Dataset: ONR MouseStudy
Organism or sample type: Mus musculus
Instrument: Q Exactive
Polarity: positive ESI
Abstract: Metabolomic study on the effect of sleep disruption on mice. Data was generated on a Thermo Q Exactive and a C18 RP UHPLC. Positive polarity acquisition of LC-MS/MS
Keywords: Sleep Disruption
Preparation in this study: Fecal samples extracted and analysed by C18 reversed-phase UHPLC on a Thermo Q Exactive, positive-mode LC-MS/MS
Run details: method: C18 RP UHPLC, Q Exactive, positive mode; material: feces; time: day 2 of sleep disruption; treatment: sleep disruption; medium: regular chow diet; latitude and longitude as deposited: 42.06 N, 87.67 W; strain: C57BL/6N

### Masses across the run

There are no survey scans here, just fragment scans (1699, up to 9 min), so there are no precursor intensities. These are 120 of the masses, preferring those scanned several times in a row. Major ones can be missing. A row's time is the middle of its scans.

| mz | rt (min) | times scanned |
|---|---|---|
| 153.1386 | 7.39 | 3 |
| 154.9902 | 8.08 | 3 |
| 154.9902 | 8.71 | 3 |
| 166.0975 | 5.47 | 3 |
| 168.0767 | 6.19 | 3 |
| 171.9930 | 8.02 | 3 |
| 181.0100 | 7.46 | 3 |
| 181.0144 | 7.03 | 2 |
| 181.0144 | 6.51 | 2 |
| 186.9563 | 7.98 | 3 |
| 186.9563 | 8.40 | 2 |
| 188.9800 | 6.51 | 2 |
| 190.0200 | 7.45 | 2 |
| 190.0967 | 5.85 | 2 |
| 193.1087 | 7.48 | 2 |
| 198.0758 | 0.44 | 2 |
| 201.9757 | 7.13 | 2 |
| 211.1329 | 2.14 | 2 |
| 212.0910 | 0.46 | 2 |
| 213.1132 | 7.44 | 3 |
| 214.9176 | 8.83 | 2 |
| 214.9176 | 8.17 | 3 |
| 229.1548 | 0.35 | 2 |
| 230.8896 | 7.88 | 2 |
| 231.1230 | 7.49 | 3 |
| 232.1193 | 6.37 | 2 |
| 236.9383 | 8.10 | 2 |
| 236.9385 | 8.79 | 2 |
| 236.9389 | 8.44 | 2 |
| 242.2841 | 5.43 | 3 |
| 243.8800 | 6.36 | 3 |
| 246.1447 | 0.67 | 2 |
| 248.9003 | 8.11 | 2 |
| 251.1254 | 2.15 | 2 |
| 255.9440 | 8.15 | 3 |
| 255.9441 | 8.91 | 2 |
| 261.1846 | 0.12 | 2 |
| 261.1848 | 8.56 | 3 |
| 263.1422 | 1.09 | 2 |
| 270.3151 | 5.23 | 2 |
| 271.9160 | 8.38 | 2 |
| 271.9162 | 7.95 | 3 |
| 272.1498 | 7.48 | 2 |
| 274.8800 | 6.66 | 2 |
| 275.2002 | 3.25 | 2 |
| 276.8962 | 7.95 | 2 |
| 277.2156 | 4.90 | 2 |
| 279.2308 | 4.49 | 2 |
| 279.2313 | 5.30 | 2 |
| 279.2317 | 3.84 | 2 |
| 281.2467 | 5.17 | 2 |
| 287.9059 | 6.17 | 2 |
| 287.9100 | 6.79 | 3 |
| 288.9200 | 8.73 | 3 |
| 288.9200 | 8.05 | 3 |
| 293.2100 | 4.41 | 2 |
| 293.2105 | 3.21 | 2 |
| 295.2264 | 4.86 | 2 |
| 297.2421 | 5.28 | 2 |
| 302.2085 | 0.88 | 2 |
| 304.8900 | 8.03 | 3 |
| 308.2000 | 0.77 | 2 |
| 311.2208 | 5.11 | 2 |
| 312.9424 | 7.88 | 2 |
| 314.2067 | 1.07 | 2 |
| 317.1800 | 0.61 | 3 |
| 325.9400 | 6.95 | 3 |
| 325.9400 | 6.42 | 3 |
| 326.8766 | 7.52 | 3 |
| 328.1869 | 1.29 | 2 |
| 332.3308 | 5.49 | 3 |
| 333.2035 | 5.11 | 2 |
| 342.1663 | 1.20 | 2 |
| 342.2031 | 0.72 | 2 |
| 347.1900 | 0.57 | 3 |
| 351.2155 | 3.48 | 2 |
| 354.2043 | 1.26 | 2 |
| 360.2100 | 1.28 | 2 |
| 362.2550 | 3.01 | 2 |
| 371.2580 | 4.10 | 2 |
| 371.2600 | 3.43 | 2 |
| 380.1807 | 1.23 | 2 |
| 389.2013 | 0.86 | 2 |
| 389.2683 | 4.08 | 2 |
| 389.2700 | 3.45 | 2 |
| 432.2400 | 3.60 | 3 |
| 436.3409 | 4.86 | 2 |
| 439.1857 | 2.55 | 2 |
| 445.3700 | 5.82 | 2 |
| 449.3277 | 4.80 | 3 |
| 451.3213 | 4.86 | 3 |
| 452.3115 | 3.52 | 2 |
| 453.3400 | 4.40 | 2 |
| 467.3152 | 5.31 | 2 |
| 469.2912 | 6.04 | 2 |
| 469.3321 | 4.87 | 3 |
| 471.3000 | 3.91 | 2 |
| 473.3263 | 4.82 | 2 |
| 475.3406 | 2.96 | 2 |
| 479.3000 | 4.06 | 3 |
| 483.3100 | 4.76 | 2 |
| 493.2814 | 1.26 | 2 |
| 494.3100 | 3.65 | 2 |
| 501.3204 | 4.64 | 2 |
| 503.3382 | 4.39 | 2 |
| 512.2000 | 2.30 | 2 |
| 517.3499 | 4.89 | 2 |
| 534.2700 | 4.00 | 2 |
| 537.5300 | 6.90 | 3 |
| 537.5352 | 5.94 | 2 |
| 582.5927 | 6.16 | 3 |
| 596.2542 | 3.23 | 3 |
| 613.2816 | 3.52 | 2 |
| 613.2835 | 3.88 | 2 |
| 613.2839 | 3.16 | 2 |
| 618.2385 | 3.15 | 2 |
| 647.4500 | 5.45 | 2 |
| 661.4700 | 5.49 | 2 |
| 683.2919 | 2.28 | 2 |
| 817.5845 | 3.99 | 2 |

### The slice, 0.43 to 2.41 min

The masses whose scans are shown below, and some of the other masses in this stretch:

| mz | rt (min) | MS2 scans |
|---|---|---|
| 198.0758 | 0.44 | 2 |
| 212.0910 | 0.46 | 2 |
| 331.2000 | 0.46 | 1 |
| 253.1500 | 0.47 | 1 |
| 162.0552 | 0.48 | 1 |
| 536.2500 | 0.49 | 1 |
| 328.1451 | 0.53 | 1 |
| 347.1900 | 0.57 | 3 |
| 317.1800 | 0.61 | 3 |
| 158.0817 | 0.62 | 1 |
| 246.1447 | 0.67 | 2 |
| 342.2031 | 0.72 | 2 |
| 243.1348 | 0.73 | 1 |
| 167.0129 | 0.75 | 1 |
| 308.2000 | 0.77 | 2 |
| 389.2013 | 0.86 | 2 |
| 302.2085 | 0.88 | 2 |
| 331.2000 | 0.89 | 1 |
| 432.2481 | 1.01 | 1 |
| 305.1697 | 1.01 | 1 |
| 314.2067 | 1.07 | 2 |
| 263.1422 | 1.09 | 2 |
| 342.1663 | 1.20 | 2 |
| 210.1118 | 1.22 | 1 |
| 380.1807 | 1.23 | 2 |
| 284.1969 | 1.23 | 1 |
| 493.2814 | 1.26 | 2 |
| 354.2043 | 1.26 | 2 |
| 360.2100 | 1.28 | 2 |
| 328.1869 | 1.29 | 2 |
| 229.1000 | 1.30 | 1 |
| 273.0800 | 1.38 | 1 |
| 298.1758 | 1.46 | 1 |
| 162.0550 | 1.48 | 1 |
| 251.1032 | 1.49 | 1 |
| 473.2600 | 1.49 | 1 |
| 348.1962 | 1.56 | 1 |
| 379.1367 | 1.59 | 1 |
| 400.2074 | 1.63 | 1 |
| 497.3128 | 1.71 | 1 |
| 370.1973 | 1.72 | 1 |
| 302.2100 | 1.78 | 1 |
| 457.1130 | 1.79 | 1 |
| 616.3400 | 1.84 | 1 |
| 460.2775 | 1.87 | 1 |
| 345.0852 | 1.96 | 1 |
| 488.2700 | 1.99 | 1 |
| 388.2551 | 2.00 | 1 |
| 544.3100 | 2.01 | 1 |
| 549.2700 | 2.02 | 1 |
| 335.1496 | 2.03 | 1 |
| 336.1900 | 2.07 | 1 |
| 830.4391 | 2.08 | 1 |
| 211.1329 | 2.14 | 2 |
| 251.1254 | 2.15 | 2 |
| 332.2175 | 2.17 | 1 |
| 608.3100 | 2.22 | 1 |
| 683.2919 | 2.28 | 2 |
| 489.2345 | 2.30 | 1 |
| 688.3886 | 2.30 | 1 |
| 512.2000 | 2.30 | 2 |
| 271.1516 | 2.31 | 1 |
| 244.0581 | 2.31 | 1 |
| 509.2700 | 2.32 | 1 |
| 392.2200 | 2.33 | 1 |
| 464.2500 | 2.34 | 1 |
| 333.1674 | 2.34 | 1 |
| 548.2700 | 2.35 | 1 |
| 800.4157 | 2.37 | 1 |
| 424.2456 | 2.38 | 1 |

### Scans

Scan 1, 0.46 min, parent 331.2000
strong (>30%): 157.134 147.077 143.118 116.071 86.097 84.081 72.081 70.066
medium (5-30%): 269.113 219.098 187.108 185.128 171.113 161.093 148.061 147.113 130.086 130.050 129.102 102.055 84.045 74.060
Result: Tentative formulas, best first: C19H27N2O3+, score 0.13. Fragments with one fitting formula: 130.050 C5H8NO3+, 116.071 C5H10NO2+, 102.055 C4H8NO2+, 86.097 C5H12N+, 84.081 C5H10N+, 84.045 C4H6NO+, 74.060 C3H8NO+, 72.081 C4H10N+, 70.066 C4H8N+.

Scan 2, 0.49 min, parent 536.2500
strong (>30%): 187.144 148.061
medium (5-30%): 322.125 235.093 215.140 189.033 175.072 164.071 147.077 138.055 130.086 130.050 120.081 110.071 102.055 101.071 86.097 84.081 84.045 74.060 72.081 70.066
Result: Fragments with one fitting formula: 130.050 C5H8NO3+, 120.081 C8H10N+, 102.055 C4H8NO2+, 101.071 C4H9N2O+, 86.097 C5H12N+, 84.081 C5H10N+, 84.045 C4H6NO+, 74.060 C3H8NO+, 72.081 C4H10N+, 70.066 C4H8N+.

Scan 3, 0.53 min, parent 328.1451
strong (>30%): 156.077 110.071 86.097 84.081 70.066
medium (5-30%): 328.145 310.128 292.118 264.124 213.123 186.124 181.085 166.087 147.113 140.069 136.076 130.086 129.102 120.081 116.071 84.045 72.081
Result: Fragments with one fitting formula: 120.081 C8H10N+, 116.071 C5H10NO2+, 86.097 C5H12N+, 84.081 C5H10N+, 84.045 C4H6NO+, 72.081 C4H10N+, 70.066 C4H8N+.

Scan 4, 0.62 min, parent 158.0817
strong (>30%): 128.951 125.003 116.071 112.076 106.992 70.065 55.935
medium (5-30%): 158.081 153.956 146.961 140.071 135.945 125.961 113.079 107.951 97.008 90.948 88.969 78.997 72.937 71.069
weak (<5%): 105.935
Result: Likely N-acetylproline, CC(=O)N1CCCC1C(=O)O (C7H11NO3, [M+H]+). Much of the strong signal is not assigned to this ion.

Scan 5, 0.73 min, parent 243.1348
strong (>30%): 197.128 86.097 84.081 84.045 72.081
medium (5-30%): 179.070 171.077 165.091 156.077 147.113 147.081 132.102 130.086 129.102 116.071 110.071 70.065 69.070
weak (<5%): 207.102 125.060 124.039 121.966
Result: Tentative composition C11H19N2O4+. Another ion of the same compound would help confirm this. (p = 0.65).
Peak formulas, by exact mass: 197.128 = C10H17N2O2+; 179.070 = C10H11O3+; 171.077 = C7H11N2O3+; 165.091 = C10H13O2+; 147.113 = C6H15N2O2+; 147.081 = C10H11O+; 132.102 = C6H14NO2+; 130.086 = C6H12NO2+; 129.102 = C6H13N2O+; 125.060 = C7H9O2+; 124.039 = C6H6NO2+; 116.071 = C5H10NO2+; 86.097 = C5H12N+; 84.081 = C5H10N+; 84.045 = C4H6NO+; 72.081 = C4H10N+; 70.065 = C4H8N+; 69.070 = C5H9+

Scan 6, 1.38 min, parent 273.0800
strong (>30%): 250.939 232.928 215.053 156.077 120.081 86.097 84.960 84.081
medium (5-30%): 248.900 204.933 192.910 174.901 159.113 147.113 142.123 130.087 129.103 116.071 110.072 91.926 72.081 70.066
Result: Fragments with one fitting formula: 120.081 C8H10N+, 72.081 C4H10N+, 70.066 C4H8N+.

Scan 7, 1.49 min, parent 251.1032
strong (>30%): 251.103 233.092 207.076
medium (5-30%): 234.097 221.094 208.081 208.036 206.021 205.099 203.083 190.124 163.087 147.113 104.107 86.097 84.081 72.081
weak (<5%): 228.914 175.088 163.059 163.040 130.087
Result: C12H15N2O4+; most likely C12H14N2O4 as [M+H]+. No structure assigned. (p = 0.73).
Peak formulas, by exact mass: 251.103 = C12H15N2O4+ precursor; 233.092 = C12H13N2O3+; 221.094 = C11H13N2O3+; 207.076 = C10H11N2O3+; 203.083 = C11H11N2O2+; 163.087 = C9H11N2O+; 163.040 = C9H7O3+; 130.087 = C6H12NO2+; 84.081 = C5H10N+; 72.081 = C4H10N+

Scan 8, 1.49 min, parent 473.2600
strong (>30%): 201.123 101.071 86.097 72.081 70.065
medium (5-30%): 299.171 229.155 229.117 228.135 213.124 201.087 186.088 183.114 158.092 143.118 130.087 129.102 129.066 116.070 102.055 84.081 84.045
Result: Tentative composition C21H37N4O8+. (p = 0.69).
Peak formulas, by exact mass: 229.155 = C11H21N2O3+; 229.117 = C10H17N2O4+; 228.135 = C10H18N3O3+; 213.124 = C10H17N2O3+; 201.123 = C9H17N2O3+; 201.087 = C8H13N2O4+; 186.088 = C7H12N3O3+; 183.114 = C9H15N2O2+; 158.092 = C6H12N3O2+; 143.118 = C7H15N2O+; 130.087 = C6H12NO2+; 129.102 = C6H13N2O+; 129.066 = C5H9N2O2+; 116.070 = C5H10NO2+; 102.055 = C4H8NO2+; 101.071 = C4H9N2O+; 86.097 = C5H12N+; 84.081 = C5H10N+; 84.045 = C4H6NO+; 72.081 = C4H10N+; 70.065 = C4H8N+

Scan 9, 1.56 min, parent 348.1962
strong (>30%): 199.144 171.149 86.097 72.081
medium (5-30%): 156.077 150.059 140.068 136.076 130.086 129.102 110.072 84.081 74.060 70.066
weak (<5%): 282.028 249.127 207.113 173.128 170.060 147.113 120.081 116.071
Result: [M+H]+ of C15H29N3O4S; a weak lead is Val-Val-Met, CSCCC(NC(=O)C(NC(=O)C(N)C(C)C)C(C)C)C(=O)O or something close to it. (p = 0.53).
Peak formulas, by exact mass: 249.127 = C10H21N2O3S+; 199.144 = C10H19N2O2+; 173.128 = C8H17N2O2+; 171.149 = C9H19N2O+; 156.077 = C6H10N3O2+; 150.059 = C5H12NO2S+; 136.076 = C8H10NO+; 130.086 = C6H12NO2+; 129.102 = C6H13N2O+; 120.081 = C8H10N+; 116.071 = C5H10NO2+; 110.072 = C5H8N3+; 86.097 = C5H12N+; 84.081 = C5H10N+; 74.060 = C3H8NO+; 72.081 = C4H10N+; 70.066 = C4H8N+

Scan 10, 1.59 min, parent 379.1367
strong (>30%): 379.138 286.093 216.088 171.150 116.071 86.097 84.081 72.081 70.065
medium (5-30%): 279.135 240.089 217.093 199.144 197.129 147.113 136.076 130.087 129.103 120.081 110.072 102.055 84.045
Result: Tentative composition C15H19N6O6+. The call may need more than this one scan. (p = 0.65).
Candidates for C15H18N6O6 [M+H]+, with the chance of each: COC(=O)NC(C(=O)O)C(O)Cc1c(C)nc2n(C)c3nc[nH]c3c(=O)n12 (in silico) 0.12; other 0.88
Peak formulas, by exact mass: 379.138 = C15H19N6O6+ precursor; 286.093 = C13H12N5O3+; 240.089 = C12H10N5O+; 136.076 = C8H10NO+; 130.087 = C6H12NO2+; 129.103 = C6H13N2O+; 120.081 = C8H10N+; 116.071 = C5H10NO2+; 110.072 = C5H8N3+; 102.055 = C4H8NO2+; 86.097 = C5H12N+; 84.081 = C5H10N+; 84.045 = C4H6NO+; 72.081 = C4H10N+; 70.065 = C4H8N+

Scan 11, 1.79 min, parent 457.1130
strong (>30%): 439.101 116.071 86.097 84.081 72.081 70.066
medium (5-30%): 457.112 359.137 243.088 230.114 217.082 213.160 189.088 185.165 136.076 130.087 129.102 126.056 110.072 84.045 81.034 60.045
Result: Tentatively flavin mononucleotide, Cc1cc2nc3c(O)nc(=O)nc-3n(CC(O)C(O)C(O)COP(=O)(O)O)c2cc1C (C17H21N4O9P, [M+H]+). (p = 0.59). Class: Pteridines and derivatives.
Candidates for C17H21N4O9P [M+H]+, with the chance of each: flavin mononucleotide, Cc1cc2nc3c(O)nc(=O)nc-3n(CC(O)C(O)C(O)COP(=O)(O)O)c2cc1C 0.59; Cc1cc2nc3c(=O)[nH]c(=O)nc-3n(CC(O)C(OP(=O)(O)O)C(O)CO)c2cc1C 0.14; Cc1cc2nc3c(=O)[nH]c(=O)nc-3n(CC(O)C(O)C(CO)OP(=O)(O)O)c2cc1C 0.09; Cc1ccc2c(nc3c(=O)[nH]c(=O)nc-3n2CC(O)C(O)C(O)COP(=O)(O)O)c1C 0.06; Cc1cc2nc3c(=O)n(P(=O)(O)O)c(=O)nc-3n(CC(O)C(O)C(O)CO)c2cc1C 0.05; other 0.07
Peak formulas, by exact mass: 457.112 = C17H22N4O9P+ precursor; 439.101 = C17H20N4O8P+; 359.137 = C17H19N4O5+; 189.088 = C7H13N2O4+; 136.076 = C8H10NO+; 130.087 = C6H12NO2+; 129.102 = C6H13N2O+; 126.056 = C6H8NO2+; 116.071 = C5H10NO2+; 110.072 = C5H8N3+; 86.097 = C5H12N+; 84.081 = C5H10N+; 84.045 = C4H6NO+; 81.034 = C5H5O+; 72.081 = C4H10N+; 70.066 = C4H8N+; 60.045 = C2H6NO+

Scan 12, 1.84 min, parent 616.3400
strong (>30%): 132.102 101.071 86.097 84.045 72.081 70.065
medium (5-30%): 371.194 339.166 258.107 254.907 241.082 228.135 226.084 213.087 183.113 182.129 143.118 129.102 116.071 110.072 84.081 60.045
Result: Fragments with one fitting formula: 116.071 C5H10NO2+, 101.071 C4H9N2O+, 86.097 C5H12N+, 84.081 C5H10N+, 84.045 C4H6NO+, 72.081 C4H10N+, 70.065 C4H8N+, 60.045 C2H6NO+.

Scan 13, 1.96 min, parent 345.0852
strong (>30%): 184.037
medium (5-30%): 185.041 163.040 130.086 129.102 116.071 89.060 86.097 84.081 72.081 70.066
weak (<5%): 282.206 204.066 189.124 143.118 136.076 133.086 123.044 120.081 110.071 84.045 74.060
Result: Tentative formulas, best first: C13H18N2O7P+, score 0.14. Fragments with one fitting formula: 116.071 C5H10NO2+, 89.060 C4H9O2+, 86.097 C5H12N+, 84.081 C5H10N+, 72.081 C4H10N+, 70.066 C4H8N+.

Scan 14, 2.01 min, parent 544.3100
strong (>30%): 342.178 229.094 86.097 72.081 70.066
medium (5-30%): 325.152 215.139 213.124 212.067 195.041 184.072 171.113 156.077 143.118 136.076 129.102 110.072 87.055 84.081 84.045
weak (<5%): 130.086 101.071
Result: Fragments with one fitting formula: 87.055 C3H7N2O+, 86.097 C5H12N+, 84.081 C5H10N+, 84.045 C4H6NO+, 72.081 C4H10N+, 70.066 C4H8N+.

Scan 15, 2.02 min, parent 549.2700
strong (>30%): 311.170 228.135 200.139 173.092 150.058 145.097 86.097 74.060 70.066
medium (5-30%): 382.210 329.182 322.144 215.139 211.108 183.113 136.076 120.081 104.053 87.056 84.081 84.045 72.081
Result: Fragments with one fitting formula: 120.081 C8H10N+, 87.056 C3H7N2O+, 86.097 C5H12N+, 84.081 C5H10N+, 84.045 C4H6NO+, 74.060 C3H8NO+, 72.081 C4H10N+, 70.066 C4H8N+.

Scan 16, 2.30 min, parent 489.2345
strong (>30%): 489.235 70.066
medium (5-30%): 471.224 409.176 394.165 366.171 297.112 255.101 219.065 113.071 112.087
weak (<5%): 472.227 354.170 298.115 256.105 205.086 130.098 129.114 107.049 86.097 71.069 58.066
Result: Tentative composition C24H33N4O7+. This scan alone may not settle the call. (p = 0.66).
Peak formulas, by exact mass: 489.235 = C24H33N4O7+ precursor; 471.224 = C24H31N4O6+; 409.176 = C23H25N2O5+; 394.165 = C23H24NO5+; 366.171 = C22H24NO4+; 354.170 = C21H24NO4+; 297.112 = C18H17O4+; 255.101 = C16H15O3+; 130.098 = C5H12N3O+; 129.114 = C5H13N4+; 113.071 = C5H9N2O+; 112.087 = C5H10N3+; 107.049 = C7H7O+; 86.097 = C5H12N+; 70.066 = C4H8N+

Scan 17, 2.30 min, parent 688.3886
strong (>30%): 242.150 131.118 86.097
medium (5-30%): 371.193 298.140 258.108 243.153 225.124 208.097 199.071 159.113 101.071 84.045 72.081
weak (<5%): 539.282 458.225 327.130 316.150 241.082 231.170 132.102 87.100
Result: C30H54N7O11+; most likely C30H53N7O11 as [M+H]+. No structure assigned. (p = 0.76). Class: Carboxylic acids and derivatives.
Peak formulas, by exact mass: 242.150 = C11H20N3O3+; 231.170 = C11H23N2O3+; 225.124 = C11H17N2O3+; 208.097 = C11H14NO3+; 159.113 = C7H15N2O2+; 131.118 = C6H15N2O+; 101.071 = C4H9N2O+; 86.097 = C5H12N+; 84.045 = C4H6NO+; 72.081 = C4H10N+

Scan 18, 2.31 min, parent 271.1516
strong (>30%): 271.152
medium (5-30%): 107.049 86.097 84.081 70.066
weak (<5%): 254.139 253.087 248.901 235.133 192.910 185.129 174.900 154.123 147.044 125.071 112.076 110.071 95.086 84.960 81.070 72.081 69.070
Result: Fragments with one fitting formula: 95.086 C7H11+, 86.097 C5H12N+, 84.081 C5H10N+, 81.070 C6H9+, 72.081 C4H10N+, 70.066 C4H8N+, 69.070 C5H9+.

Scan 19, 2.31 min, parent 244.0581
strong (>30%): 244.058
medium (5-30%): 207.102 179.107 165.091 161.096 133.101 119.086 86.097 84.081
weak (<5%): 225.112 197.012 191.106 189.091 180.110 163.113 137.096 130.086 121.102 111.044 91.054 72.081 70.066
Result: Composition C11H11NNaO4+; not identified further. Another ion of the same compound would help confirm this.

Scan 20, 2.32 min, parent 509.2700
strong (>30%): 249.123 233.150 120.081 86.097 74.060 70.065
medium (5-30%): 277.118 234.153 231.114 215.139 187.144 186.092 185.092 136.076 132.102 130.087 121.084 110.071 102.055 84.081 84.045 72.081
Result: Tentative formulas, best first: C22H41N2O11+, score 0.11. Fragments with one fitting formula: 120.081 C8H10N+, 102.055 C4H8NO2+, 86.097 C5H12N+, 84.081 C5H10N+, 84.045 C4H6NO+, 74.060 C3H8NO+, 72.081 C4H10N+, 70.065 C4H8N+.

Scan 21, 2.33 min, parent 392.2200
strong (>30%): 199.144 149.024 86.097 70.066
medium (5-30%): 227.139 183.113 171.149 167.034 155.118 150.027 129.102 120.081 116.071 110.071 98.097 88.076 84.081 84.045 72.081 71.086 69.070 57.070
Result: Tentative composition C20H30N3O5+. (p = 0.56).
Peak formulas, by exact mass: 227.139 = C11H19N2O3+; 199.144 = C10H19N2O2+; 183.113 = C9H15N2O2+; 171.149 = C9H19N2O+; 167.034 = C8H7O4+; 155.118 = C8H15N2O+; 149.024 = C8H5O3+; 129.102 = C6H13N2O+; 120.081 = C8H10N+; 116.071 = C5H10NO2+; 110.071 = C5H8N3+; 98.097 = C6H12N+; 88.076 = C4H10NO+; 86.097 = C5H12N+; 84.081 = C5H10N+; 84.045 = C4H6NO+; 72.081 = C4H10N+; 71.086 = C5H11+; 70.066 = C4H8N+; 69.070 = C5H9+; 57.070 = C4H9+

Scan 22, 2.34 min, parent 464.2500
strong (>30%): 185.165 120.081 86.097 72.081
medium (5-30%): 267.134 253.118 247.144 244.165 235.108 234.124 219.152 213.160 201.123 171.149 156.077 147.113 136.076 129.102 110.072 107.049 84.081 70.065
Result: C22H34N5O6+; most likely C22H33N5O6 as [M+H]+. No structure assigned. (p = 0.80). Class: Polypeptides. This scan alone may not settle the call.
Candidates for C22H33N5O6 [M+H]+, with the chance of each: CCC(C)C(NC(=O)C(C)NC(=O)CNC(=O)C(N)Cc1ccccc1)C(=O)NCC(=O)O (in silico) 0.12; other 0.88
Peak formulas, by exact mass: 267.134 = C13H19N2O4+; 253.118 = C12H17N2O4+; 247.144 = C14H19N2O2+; 244.165 = C11H22N3O3+; 235.108 = C12H15N2O3+; 234.124 = C12H16N3O2+; 213.160 = C11H21N2O2+; 201.123 = C9H17N2O3+; 185.165 = C10H21N2O+; 171.149 = C9H19N2O+; 156.077 = C6H10N3O2+; 147.113 = C6H15N2O2+; 136.076 = C8H10NO+; 129.102 = C6H13N2O+; 120.081 = C8H10N+; 110.072 = C5H8N3+; 107.049 = C7H7O+; 86.097 = C5H12N+; 84.081 = C5H10N+; 72.081 = C4H10N+; 70.065 = C4H8N+

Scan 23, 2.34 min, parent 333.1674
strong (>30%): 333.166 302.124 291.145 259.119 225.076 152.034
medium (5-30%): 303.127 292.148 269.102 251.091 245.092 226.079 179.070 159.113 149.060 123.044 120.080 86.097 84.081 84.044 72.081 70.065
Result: Neutral losses: CH5N to 302.124. Fragments with one fitting formula: 86.097 C5H12N+, 84.081 C5H10N+, 84.044 C4H6NO+, 72.081 C4H10N+, 70.065 C4H8N+.

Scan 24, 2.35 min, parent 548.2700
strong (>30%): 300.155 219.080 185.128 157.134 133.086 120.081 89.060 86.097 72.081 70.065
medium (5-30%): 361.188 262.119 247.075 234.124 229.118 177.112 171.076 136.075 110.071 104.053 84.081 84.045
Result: Fragments with one fitting formula: 120.081 C8H10N+, 89.060 C4H9O2+, 86.097 C5H12N+, 84.081 C5H10N+, 84.045 C4H6NO+, 72.081 C4H10N+, 70.065 C4H8N+.

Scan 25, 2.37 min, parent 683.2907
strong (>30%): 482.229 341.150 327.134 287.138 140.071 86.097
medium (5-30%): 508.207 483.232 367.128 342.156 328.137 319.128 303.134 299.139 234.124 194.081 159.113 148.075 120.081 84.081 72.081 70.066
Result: Tentative composition C29H43N6O13+. The call may need more than this one scan. (p = 0.66).
Peak formulas, by exact mass: 299.139 = C17H19N2O3+; 287.138 = C16H19N2O3+; 234.124 = C12H16N3O2+; 194.081 = C10H12NO3+; 159.113 = C7H15N2O2+; 148.075 = C9H10NO+; 140.071 = C7H10NO2+; 120.081 = C8H10N+; 86.097 = C5H12N+; 84.081 = C5H10N+; 72.081 = C4H10N+; 70.066 = C4H8N+

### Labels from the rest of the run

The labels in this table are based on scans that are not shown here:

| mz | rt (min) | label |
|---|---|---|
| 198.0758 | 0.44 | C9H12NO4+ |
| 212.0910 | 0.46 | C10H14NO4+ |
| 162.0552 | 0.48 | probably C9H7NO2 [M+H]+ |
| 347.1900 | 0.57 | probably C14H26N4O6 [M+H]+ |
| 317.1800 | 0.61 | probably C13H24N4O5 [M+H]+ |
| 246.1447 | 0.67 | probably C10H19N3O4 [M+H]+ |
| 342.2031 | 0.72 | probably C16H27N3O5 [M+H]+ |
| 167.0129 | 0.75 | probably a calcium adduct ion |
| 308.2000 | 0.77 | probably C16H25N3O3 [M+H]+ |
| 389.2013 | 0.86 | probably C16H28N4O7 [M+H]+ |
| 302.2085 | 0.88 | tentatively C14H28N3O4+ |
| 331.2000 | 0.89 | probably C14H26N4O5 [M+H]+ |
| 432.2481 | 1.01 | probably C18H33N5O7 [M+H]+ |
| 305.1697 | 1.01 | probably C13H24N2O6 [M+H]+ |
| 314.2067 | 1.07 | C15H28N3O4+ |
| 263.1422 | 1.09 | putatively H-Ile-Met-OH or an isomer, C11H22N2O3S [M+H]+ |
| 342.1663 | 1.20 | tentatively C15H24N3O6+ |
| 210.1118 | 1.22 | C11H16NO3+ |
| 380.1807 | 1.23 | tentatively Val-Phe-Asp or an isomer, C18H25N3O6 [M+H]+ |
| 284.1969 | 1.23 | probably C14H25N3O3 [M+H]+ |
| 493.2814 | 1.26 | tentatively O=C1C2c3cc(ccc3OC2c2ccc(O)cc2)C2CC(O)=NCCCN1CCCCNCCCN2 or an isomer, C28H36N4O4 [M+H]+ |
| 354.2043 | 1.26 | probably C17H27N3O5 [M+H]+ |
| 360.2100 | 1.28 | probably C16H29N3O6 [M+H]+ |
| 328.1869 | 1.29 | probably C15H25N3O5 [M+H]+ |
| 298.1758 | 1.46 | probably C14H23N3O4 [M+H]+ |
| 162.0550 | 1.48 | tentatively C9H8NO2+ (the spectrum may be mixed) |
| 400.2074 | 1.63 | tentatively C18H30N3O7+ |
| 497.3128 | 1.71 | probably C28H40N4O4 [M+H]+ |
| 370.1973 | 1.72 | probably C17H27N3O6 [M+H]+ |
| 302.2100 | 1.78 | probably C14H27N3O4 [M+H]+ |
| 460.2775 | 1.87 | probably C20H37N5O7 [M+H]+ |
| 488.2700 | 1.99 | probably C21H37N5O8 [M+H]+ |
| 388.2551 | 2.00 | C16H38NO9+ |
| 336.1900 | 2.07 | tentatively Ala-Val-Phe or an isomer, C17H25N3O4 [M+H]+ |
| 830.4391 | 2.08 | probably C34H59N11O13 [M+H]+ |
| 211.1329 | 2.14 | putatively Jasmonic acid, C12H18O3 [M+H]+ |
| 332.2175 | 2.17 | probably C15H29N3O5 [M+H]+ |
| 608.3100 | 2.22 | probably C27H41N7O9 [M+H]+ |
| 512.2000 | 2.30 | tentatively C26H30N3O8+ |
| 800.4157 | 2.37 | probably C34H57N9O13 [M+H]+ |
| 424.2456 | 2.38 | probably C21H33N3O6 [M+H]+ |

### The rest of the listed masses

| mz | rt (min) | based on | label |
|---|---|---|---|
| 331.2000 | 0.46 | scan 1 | unknown |
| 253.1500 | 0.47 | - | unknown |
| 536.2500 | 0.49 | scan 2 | unknown |
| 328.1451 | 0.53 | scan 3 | unknown |
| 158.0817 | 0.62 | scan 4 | likely N-acetylproline, C7H11NO3 [M+H]+ (the spectrum may be mixed) |
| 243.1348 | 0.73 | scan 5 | tentatively C11H19N2O4+ |
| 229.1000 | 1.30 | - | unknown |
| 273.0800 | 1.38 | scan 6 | unknown |
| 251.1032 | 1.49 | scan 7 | probably C12H14N2O4 [M+H]+ |
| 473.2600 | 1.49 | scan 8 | tentatively C21H37N4O8+ |
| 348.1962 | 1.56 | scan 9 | tentatively Val-Val-Met or an isomer, C15H29N3O4S [M+H]+ |
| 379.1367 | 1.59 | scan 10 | tentatively C15H19N6O6+ |
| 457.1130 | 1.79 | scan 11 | tentatively flavin mononucleotide, C17H21N4O9P [M+H]+ |
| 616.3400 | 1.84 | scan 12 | unknown |
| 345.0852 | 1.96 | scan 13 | unknown |
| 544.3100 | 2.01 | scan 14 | unknown |
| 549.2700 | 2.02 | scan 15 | unknown |
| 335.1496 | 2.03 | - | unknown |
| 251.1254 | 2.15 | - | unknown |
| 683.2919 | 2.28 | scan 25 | tentatively C29H43N6O13+ |
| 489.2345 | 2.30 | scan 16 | tentatively C24H33N4O7+ |
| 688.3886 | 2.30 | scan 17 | probably C30H53N7O11 [M+H]+ |
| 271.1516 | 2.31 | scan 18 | unknown |
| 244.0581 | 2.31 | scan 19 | probably C11H11NNaO4+ |
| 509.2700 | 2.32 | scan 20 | unknown |
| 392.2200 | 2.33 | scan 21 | tentatively C20H30N3O5+ |
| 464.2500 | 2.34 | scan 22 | probably C22H33N5O6 [M+H]+ |
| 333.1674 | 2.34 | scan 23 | unknown |
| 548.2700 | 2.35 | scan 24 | unknown |